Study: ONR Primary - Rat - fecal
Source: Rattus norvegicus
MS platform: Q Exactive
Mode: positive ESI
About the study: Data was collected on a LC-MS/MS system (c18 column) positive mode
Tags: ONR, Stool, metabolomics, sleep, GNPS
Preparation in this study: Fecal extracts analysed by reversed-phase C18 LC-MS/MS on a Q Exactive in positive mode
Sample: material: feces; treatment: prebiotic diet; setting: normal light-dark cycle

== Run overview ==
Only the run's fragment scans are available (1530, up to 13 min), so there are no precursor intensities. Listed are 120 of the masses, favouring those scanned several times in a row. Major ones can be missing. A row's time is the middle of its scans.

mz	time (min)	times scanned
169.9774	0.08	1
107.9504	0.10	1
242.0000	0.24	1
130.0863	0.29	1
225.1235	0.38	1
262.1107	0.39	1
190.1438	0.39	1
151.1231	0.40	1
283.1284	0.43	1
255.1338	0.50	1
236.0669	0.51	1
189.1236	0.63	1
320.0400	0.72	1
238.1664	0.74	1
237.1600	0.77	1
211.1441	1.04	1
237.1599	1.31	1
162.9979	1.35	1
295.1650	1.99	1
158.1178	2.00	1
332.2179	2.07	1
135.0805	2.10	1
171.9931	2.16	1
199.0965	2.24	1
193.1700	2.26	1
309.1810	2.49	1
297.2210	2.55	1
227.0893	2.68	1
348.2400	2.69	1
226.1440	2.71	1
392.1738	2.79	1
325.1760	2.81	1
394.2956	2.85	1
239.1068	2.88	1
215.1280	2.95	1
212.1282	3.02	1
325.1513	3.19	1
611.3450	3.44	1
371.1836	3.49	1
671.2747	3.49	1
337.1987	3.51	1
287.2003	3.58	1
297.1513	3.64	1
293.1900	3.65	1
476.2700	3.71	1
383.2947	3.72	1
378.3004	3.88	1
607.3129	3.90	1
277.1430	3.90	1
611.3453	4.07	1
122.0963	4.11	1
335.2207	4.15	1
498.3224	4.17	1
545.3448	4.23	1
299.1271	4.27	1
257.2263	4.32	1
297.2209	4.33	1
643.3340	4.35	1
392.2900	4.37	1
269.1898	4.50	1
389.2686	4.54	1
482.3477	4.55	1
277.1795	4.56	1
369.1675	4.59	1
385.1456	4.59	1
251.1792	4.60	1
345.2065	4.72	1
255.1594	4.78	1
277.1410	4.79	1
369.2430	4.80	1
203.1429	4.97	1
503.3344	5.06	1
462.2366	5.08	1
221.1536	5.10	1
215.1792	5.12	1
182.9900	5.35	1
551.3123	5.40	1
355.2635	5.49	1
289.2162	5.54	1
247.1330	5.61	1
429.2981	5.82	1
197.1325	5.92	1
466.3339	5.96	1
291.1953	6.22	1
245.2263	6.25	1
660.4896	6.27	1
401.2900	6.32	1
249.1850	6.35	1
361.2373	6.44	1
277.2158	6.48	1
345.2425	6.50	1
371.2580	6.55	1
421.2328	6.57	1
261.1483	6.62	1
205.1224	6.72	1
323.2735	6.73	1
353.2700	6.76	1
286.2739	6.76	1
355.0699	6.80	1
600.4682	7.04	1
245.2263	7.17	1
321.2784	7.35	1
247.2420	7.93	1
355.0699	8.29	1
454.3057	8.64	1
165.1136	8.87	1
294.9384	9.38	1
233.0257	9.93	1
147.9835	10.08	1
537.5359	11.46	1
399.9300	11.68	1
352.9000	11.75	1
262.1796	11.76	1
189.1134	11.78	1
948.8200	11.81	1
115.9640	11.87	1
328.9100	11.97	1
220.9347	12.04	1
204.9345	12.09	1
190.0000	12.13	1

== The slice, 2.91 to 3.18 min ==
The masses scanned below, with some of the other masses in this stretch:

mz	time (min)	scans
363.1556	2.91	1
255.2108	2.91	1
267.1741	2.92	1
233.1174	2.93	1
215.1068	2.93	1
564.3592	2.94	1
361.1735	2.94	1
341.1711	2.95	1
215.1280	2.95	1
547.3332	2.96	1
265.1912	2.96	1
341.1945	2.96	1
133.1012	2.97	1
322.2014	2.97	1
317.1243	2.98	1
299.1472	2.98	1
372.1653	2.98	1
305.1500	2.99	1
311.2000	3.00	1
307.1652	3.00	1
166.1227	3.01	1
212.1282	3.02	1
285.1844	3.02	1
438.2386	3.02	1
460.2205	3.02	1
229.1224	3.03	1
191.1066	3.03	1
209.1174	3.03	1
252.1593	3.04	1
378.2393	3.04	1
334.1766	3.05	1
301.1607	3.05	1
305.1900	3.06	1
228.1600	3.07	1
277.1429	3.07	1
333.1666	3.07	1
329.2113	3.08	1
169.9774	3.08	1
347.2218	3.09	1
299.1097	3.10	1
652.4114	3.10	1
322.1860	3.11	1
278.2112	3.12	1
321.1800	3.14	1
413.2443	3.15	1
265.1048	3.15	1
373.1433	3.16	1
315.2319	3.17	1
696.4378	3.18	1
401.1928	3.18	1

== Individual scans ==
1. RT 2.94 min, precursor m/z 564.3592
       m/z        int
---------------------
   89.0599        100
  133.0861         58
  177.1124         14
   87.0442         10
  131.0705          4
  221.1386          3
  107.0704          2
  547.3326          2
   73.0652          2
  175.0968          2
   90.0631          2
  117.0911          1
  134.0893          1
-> Neutral formula C24H50O13 ([M+NH4]+); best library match dodecaethylene glycol, SMILES OCCOCCOCCOCCOCCOCCOCCOCCOCCOCCOCCOCCO.
Peaks: 73.0652 = C4H9O+ | 87.0442 = C4H7O2+ | 89.0599 = C4H9O2+ from *CCOCCO | 117.0911 = C6H13O2+ | 131.0705 = C6H11O3+ | 133.0861 = C6H13O3+ from *CCOCCOCCO | 175.0968 = C8H15O4+ | 177.1124 = C8H17O4+ from *CCOCCOCCOCCO | 221.1386 = C10H21O5+ from *CCOCCOCCOCCOCCO | 547.3326 = C24H51O13+

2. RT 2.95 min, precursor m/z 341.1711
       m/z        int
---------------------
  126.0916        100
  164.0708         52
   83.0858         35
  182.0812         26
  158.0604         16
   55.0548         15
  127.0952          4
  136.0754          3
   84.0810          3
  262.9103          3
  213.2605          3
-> Tentative composition C16H25N2O6+. This scan alone may not settle the call.
Peaks: 55.0548 = C4H7+ | 83.0858 = C6H11+ | 126.0916 = C7H12NO+ | 158.0604 = C10H8NO+ | 164.0708 = C9H10NO2+ | 182.0812 = C9H12NO3+

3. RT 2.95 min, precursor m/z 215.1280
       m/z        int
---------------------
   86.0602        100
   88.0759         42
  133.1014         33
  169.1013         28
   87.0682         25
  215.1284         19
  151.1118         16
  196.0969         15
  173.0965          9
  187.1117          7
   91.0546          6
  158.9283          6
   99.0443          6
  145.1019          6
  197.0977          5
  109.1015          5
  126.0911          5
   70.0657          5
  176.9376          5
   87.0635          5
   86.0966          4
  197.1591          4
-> Ion formula C11H19O4+; adduct and structure open. This scan alone may not settle the call. Some main peaks are unassigned, so the spectrum may be mixed.

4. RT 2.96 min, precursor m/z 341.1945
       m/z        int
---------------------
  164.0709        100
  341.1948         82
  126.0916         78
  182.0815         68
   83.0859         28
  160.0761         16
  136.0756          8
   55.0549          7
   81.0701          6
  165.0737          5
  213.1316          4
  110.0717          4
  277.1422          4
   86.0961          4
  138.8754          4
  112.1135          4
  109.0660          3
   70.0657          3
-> By mass alone: 136.0756 C8H10NO+, 126.0916 C7H12NO+, 83.0859 C6H11+, 81.0701 C6H9+, 55.0549 C4H7+.

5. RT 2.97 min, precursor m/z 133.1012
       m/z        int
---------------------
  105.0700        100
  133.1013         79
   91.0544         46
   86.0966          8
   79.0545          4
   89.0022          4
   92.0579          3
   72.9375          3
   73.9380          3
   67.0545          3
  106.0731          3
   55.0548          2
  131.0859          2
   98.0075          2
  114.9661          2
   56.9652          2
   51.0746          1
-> Ion formula C10H13+; adduct and structure open.
Peaks: 79.0545 = C6H7+ | 91.0544 = C7H7+ | 105.0700 = C8H9+ | 133.1013 = C10H13+ precursor

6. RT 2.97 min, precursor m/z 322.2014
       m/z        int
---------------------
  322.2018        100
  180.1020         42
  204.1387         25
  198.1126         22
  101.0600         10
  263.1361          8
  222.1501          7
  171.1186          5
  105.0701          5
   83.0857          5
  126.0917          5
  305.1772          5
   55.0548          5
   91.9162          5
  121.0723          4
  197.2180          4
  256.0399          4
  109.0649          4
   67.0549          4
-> Ion formula C18H28NO4+; adduct and structure open.
Peaks: 55.0548 = C4H7+ | 67.0549 = C5H7+ | 83.0857 = C6H11+ | 101.0600 = C5H9O2+ | 105.0701 = C8H9+ | 109.0649 = C7H9O+ | 126.0917 = C7H12NO+ | 180.1020 = C10H14NO2+ | 198.1126 = C10H16NO3+ | 204.1387 = C13H18NO+ | 222.1501 = C13H20NO2+ | 322.2018 = C18H28NO4+ precursor

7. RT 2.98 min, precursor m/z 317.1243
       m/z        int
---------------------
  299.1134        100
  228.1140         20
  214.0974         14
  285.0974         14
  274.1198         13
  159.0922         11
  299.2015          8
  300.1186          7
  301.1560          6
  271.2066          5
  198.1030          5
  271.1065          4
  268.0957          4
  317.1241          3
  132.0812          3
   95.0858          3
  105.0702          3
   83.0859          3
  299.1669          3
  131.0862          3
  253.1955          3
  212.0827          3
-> Ion C15H17N4O4+, likely [M+H]+ of C15H16N4O4; structure open. Likely class: Pteridines and derivatives.
Peaks: 159.0922 = C10H11N2+ | 198.1030 = C12H12N3+ | 214.0974 = C12H12N3O+ | 228.1140 = C13H14N3O+ | 274.1198 = C14H16N3O3+ | 285.0974 = C14H13N4O3+ | 299.1134 = C15H15N4O3+ | 317.1241 = C15H17N4O4+ precursor

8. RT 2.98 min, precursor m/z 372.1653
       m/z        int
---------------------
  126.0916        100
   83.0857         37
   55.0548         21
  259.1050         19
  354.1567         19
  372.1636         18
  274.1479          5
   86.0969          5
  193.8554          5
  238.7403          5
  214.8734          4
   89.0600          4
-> Formula only (level 4): ion C17H26NO8+; adduct uncertain.
Peaks: 55.0548 = C4H7+ | 83.0857 = C6H11+ | 86.0969 = C5H12N+ | 126.0916 = C7H12NO+ | 259.1050 = C11H17NO6+• | 354.1567 = C17H24NO7+ | 372.1636 = C17H26NO8+ precursor

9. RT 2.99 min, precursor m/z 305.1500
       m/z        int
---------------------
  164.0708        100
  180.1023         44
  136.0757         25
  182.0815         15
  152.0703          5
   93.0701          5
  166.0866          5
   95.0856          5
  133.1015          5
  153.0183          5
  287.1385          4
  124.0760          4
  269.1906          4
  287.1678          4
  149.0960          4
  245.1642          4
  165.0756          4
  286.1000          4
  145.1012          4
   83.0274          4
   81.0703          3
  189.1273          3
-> Ion formula C16H21N2O4+; adduct and structure open. Likely class: Pyridines and derivatives.
Peaks: 93.0701 = C7H9+ | 95.0856 = C7H11+ | 124.0760 = C7H10NO+ | 133.1015 = C10H13+ | 136.0757 = C8H10NO+ | 149.0960 = C10H13O+ | 152.0703 = C8H10NO2+ | 153.0183 = C7H5O4+ | 164.0708 = C9H10NO2+ | 166.0866 = C9H12NO2+ | 180.1023 = C10H14NO2+ | 182.0815 = C9H12NO3+ | 287.1385 = C16H19N2O3+

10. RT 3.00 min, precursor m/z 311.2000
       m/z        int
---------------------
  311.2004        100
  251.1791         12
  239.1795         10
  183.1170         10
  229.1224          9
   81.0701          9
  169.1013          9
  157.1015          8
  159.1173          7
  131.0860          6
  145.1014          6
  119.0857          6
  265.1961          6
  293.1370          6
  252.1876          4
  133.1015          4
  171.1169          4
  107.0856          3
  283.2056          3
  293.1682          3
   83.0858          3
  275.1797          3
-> Level 4: C21H27O2+.
Peaks: 81.0701 = C6H9+ | 83.0858 = C6H11+ | 107.0856 = C8H11+ | 119.0857 = C9H11+ | 131.0860 = C10H11+ | 133.1015 = C10H13+ | 145.1014 = C11H13+ | 157.1015 = C12H13+ | 159.1173 = C12H15+ | 169.1013 = C13H13+ | 171.1169 = C13H15+ | 183.1170 = C14H15+ | 229.1224 = C15H17O2+ | 239.1795 = C18H23+ | 251.1791 = C19H23+ | 252.1876 = C19H24+• | 265.1961 = C20H25+ | 275.1797 = C21H23+ | 283.2056 = C20H27O+ | 311.2004 = C21H27O2+ precursor

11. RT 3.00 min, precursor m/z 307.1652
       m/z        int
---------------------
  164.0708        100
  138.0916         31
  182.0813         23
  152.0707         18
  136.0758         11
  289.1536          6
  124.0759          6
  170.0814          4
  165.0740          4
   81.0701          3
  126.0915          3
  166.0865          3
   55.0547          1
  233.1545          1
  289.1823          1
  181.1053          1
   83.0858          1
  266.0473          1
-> Ion formula C16H23N2O4+; adduct and structure open.
Peaks: 124.0759 = C7H10NO+ | 136.0758 = C8H10NO+ | 138.0916 = C8H12NO+ | 152.0707 = C8H10NO2+ | 164.0708 = C9H10NO2+ | 170.0814 = C8H12NO3+ | 182.0813 = C9H12NO3+

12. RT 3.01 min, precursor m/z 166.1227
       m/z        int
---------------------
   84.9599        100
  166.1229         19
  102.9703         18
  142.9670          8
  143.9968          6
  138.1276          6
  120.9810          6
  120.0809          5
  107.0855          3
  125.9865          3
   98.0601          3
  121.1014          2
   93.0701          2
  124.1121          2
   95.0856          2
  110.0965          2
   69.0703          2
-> Tentative composition C10H16NO+. Some main peaks are unassigned, so the spectrum may be mixed.

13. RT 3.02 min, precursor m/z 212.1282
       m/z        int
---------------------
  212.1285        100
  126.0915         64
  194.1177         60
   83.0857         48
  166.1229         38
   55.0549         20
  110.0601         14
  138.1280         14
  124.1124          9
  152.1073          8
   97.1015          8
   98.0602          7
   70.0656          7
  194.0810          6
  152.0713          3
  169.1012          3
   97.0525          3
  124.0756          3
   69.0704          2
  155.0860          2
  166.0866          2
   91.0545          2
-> Ion C11H18NO3+, likely [M+H]+ of C11H17NO3; structure open.
Peaks: 55.0549 = C4H7+ | 70.0656 = C4H8N+ | 83.0857 = C6H11+ | 97.1015 = C7H13+ | 98.0602 = C5H8NO+ | 110.0601 = C6H8NO+ | 124.1124 = C8H14N+ | 126.0915 = C7H12NO+ | 138.1280 = C9H16N+ | 152.0713 = C8H10NO2+ | 152.1073 = C9H14NO+ | 166.1229 = C10H16NO+ | 194.1177 = C11H16NO2+ | 212.1285 = C11H18NO3+ precursor

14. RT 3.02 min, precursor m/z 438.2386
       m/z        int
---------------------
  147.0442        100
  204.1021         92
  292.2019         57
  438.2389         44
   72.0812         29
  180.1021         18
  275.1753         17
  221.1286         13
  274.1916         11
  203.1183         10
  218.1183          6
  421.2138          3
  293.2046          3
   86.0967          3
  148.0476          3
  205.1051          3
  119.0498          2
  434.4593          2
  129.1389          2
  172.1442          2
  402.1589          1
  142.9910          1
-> [M+H]+ of C25H31N3O4. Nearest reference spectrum Dicoumaroyl Spermidine, O=C(C=Cc1ccc(O)cc1)NCCCCNCCCNC(=O)C=Cc1ccc(O)cc1; the fit is partial, so an isomer is as likely. Compound class: Benzenoids / Benzene and substituted derivatives.
Peaks: 72.0812 = C4H10N+ | 119.0498 = C8H7O+ | 129.1389 = C7H17N2+ | 147.0442 = C9H7O2+ | 172.1442 = C8H18N3O+ | 203.1183 = C12H15N2O+ | 204.1021 = C12H14NO2+ | 221.1286 = C12H17N2O2+ | 274.1916 = C16H24N3O+ | 275.1753 = C16H23N2O2+ | 292.2019 = C16H26N3O2+ | 438.2389 = C25H32N3O4+ precursor

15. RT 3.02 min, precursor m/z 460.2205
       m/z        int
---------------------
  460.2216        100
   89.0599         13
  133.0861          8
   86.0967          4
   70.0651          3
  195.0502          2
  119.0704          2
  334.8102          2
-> Appears at about the same time as scan 14, and together they fit one molecule, C25H31N3O4, as [M+H]+ there and [M+Na]+ here. [M+Na]+ of C25H31N3O4; a weak lead is Dicoumaroyl Spermidine, O=C(C=Cc1ccc(O)cc1)NCCCCNCCCNC(=O)C=Cc1ccc(O)cc1 or something close to it. This ion alone may not settle the call.
Peaks: 70.0651 = C4H8N+ | 86.0967 = C5H12N+ | 119.0704 = C5H11O3+ | 460.2216 = C25H31N3NaO4+ precursor

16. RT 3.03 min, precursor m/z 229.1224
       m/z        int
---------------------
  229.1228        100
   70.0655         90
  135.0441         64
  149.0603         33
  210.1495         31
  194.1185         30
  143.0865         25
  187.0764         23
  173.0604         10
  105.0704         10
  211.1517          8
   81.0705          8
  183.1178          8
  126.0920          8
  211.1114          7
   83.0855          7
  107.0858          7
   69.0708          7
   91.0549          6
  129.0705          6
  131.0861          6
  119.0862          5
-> Mass differences fit C3H6 to 187.0764, C4H8 to 173.0604. By mass alone: 131.0861 C10H11+, 129.0705 C10H9+, 119.0862 C9H11+, 107.0858 C8H11+, 105.0704 C8H9+, 91.0549 C7H7+, 83.0855 C6H11+, 81.0705 C6H9+, 70.0655 C4H8N+. Often a marker: 70.0655 (proline immonium); isomers are possible.

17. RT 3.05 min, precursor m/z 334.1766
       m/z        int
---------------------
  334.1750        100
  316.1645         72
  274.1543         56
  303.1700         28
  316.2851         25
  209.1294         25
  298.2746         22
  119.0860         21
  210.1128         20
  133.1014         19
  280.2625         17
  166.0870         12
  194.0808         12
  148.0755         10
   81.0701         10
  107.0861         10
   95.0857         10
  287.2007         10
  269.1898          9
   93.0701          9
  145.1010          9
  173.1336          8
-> Ion C17H24N3O4+, likely [M+H]+ of C17H23N3O4; structure open. This scan alone may not settle the call.
Peaks: 81.0701 = C6H9+ | 93.0701 = C7H9+ | 95.0857 = C7H11+ | 107.0861 = C8H11+ | 119.0860 = C9H11+ | 133.1014 = C10H13+ | 145.1010 = C11H13+ | 148.0755 = C9H10NO+ | 166.0870 = C9H12NO2+ | 173.1336 = C13H17+ | 194.0808 = C10H12NO3+ | 209.1294 = C11H17N2O2+ | 210.1128 = C11H16NO3+ | 274.1543 = C15H20N3O2+ | 334.1750 = C17H24N3O4+ precursor

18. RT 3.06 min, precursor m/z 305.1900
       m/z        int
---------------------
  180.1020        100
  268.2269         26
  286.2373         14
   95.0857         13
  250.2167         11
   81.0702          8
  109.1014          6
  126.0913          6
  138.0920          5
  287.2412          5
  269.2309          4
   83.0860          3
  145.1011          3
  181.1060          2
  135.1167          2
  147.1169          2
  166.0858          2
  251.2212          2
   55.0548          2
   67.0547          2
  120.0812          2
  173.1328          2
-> By mass alone: 126.0913 C7H12NO+, 109.1014 C8H13+, 95.0857 C7H11+, 81.0702 C6H9+.

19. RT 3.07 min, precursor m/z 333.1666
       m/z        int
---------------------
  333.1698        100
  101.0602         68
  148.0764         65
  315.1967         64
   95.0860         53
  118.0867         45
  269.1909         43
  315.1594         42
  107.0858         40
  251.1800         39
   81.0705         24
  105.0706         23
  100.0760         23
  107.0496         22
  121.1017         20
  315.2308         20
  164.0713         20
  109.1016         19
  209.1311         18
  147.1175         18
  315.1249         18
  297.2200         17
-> By mass alone: 147.1175 C11H15+, 121.1017 C9H13+, 118.0867 C5H12NO2+, 109.1016 C8H13+, 107.0858 C8H11+, 107.0496 C7H7O+, 105.0706 C8H9+, 101.0602 C5H9O2+, 100.0760 C5H10NO+, 95.0860 C7H11+, 81.0705 C6H9+.

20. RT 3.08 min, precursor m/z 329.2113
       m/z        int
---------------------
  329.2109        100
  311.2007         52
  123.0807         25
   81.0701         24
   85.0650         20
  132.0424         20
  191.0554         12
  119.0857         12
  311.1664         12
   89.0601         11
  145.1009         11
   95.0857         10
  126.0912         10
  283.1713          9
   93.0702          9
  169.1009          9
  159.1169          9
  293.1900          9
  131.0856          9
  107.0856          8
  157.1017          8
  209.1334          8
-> Mass differences fit H2O to 311.2007, 2 H2O to 293.1900. By mass alone: 169.1009 C13H13+, 159.1169 C12H15+, 157.1017 C12H13+, 145.1009 C11H13+, 131.0856 C10H11+, 126.0912 C7H12NO+, 123.0807 C8H11O+, 119.0857 C9H11+, 107.0856 C8H11+, 95.0857 C7H11+, 93.0702 C7H9+, 89.0601 C4H9O2+, 85.0650 C5H9O+, 81.0701 C6H9+. Often a marker: 89.0601 (polyethylene glycol unit); isomers are possible.

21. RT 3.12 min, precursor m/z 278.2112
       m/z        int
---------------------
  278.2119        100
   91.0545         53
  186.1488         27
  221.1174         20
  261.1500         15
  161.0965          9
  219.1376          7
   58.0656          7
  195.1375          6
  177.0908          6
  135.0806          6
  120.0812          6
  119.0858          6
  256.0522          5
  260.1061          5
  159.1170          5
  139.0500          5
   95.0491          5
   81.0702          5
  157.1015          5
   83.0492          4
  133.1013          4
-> Ion C17H28NO2+, likely [M]+ of C17H28NO2; structure open.
Candidates for C17H28NO2 [M]+, with the chance of each: C[N+](C)(CCCCCCCC(=O)O)Cc1ccccc1 (in silico) (0.25) | other (0.75)
Peaks: 58.0656 = C3H8N+ | 81.0702 = C6H9+ | 83.0492 = C5H7O+ | 91.0545 = C7H7+ | 95.0491 = C6H7O+ | 119.0858 = C9H11+ | 120.0812 = C8H10N+ | 133.1013 = C10H13+ | 135.0806 = C9H11O+ | 159.1170 = C12H15+ | 161.0965 = C11H13O+ | 177.0908 = C11H13O2+ | 186.1488 = C10H20NO2+ | 195.1375 = C12H19O2+ | 219.1376 = C14H19O2+ | 278.2119 = C17H28NO2+ precursor

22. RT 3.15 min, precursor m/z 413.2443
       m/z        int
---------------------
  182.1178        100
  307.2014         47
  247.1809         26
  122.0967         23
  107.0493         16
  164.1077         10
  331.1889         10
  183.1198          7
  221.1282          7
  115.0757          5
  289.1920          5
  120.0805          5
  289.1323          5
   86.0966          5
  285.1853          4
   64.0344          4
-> Tentative composition C24H33N2O4+.
Peaks: 86.0966 = C5H12N+ | 107.0493 = C7H7O+ | 115.0757 = C6H11O2+ | 120.0805 = C8H10N+ | 122.0967 = C8H12N+ | 164.1077 = C10H14NO+ | 182.1178 = C10H16NO2+ | 221.1282 = C12H17N2O2+ | 247.1809 = C15H23N2O+ | 285.1853 = C19H25O2+ | 289.1920 = C17H25N2O2+ | 307.2014 = C17H27N2O3+

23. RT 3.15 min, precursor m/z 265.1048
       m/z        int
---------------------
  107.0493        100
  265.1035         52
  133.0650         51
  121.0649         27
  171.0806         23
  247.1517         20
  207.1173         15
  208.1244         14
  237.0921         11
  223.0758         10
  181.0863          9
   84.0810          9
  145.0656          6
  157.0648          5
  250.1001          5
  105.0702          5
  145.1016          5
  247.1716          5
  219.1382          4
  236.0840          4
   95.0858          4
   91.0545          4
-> Tentative composition C12H18NaO5+. This ion alone may not settle the call.
Peaks: 91.0545 = C7H7+ | 95.0858 = C7H11+ | 105.0702 = C8H9+ | 107.0493 = C7H7O+ | 121.0649 = C8H9O+ | 133.0650 = C9H9O+ | 145.0656 = C10H9O+ | 145.1016 = C11H13+ | 157.0648 = C11H9O+ | 171.0806 = C12H11O+ | 181.0863 = C10H13O3+ | 265.1035 = C12H18NaO5+ precursor

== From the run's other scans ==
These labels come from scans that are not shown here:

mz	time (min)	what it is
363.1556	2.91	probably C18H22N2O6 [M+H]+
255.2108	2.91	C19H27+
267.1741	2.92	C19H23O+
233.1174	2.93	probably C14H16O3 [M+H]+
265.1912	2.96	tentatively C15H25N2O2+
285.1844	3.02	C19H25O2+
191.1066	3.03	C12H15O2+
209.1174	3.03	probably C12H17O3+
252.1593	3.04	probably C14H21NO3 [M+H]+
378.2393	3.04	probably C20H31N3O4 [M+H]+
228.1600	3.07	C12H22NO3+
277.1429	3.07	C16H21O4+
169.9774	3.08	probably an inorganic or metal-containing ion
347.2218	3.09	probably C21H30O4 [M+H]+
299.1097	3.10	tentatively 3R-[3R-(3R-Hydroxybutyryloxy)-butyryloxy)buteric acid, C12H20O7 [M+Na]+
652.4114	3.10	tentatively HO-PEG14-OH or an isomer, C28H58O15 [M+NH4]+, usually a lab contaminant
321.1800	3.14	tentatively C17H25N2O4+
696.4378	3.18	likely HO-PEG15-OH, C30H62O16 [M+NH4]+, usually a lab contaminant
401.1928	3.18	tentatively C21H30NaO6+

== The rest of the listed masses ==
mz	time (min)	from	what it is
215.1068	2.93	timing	probably [M+H-H2O]+ of the molecule that gives 233.1174 (C14H16O3)
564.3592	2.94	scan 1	putatively dodecaethylene glycol, C24H50O13 [M+NH4]+, usually a lab contaminant
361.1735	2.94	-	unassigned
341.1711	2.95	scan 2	tentatively C16H25N2O6+
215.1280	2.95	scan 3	probably C11H19O4+ (the spectrum may be mixed)
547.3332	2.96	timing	probably [M+H]+ of the molecule that gives 564.3592 (putatively dodecaethylene glycol), usually a lab contaminant
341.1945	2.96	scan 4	unassigned
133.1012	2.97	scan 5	C10H13+
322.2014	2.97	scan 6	C18H28NO4+
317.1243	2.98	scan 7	probably C15H16N4O4 [M+H]+
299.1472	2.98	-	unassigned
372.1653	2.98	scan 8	C17H26NO8+
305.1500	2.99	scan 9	C16H21N2O4+
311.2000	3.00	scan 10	C21H27O2+
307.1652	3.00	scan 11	C16H23N2O4+
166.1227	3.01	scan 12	tentatively C10H16NO+ (the spectrum may be mixed)
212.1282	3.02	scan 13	probably C11H17NO3 [M+H]+
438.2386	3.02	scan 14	tentatively Dicoumaroyl Spermidine or an isomer, C25H31N3O4 [M+H]+
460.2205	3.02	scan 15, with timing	probably [M+Na]+ of the molecule that gives 438.2386 (tentatively Dicoumaroyl Spermidine or an isomer)
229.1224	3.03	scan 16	unassigned
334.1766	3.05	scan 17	probably C17H23N3O4 [M+H]+
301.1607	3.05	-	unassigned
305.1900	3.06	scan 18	unassigned
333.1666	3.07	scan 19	unassigned
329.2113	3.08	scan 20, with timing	probably [M+H-H2O]+ of the molecule that gives 347.2218 (C21H30O4)
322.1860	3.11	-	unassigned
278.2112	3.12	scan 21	probably C17H28NO2 [M]+
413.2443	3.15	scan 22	tentatively C24H33N2O4+
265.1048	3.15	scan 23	tentatively C12H18NaO5+
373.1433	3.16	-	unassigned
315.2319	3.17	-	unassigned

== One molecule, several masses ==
- At 2.93 min, 2 masses probably come from one molecule, C14H16O3: 233.1174 [M+H]+ and 215.1068 [M+H-H2O]+.
- At 2.94 min, 2 masses probably come from one molecule, putatively dodecaethylene glycol (C24H50O13), usually a lab contaminant: 564.3592 [M+NH4]+ and 547.3332 [M+H]+.
- At 3.02 min, 2 masses probably come from one molecule, tentatively Dicoumaroyl Spermidine or an isomer (C25H31N3O4): 438.2386 [M+H]+ and 460.2205 [M+Na]+.
- At 3.09 min, 2 masses probably come from one molecule, C21H30O4: 347.2218 [M+H]+ and 329.2113 [M+H-H2O]+.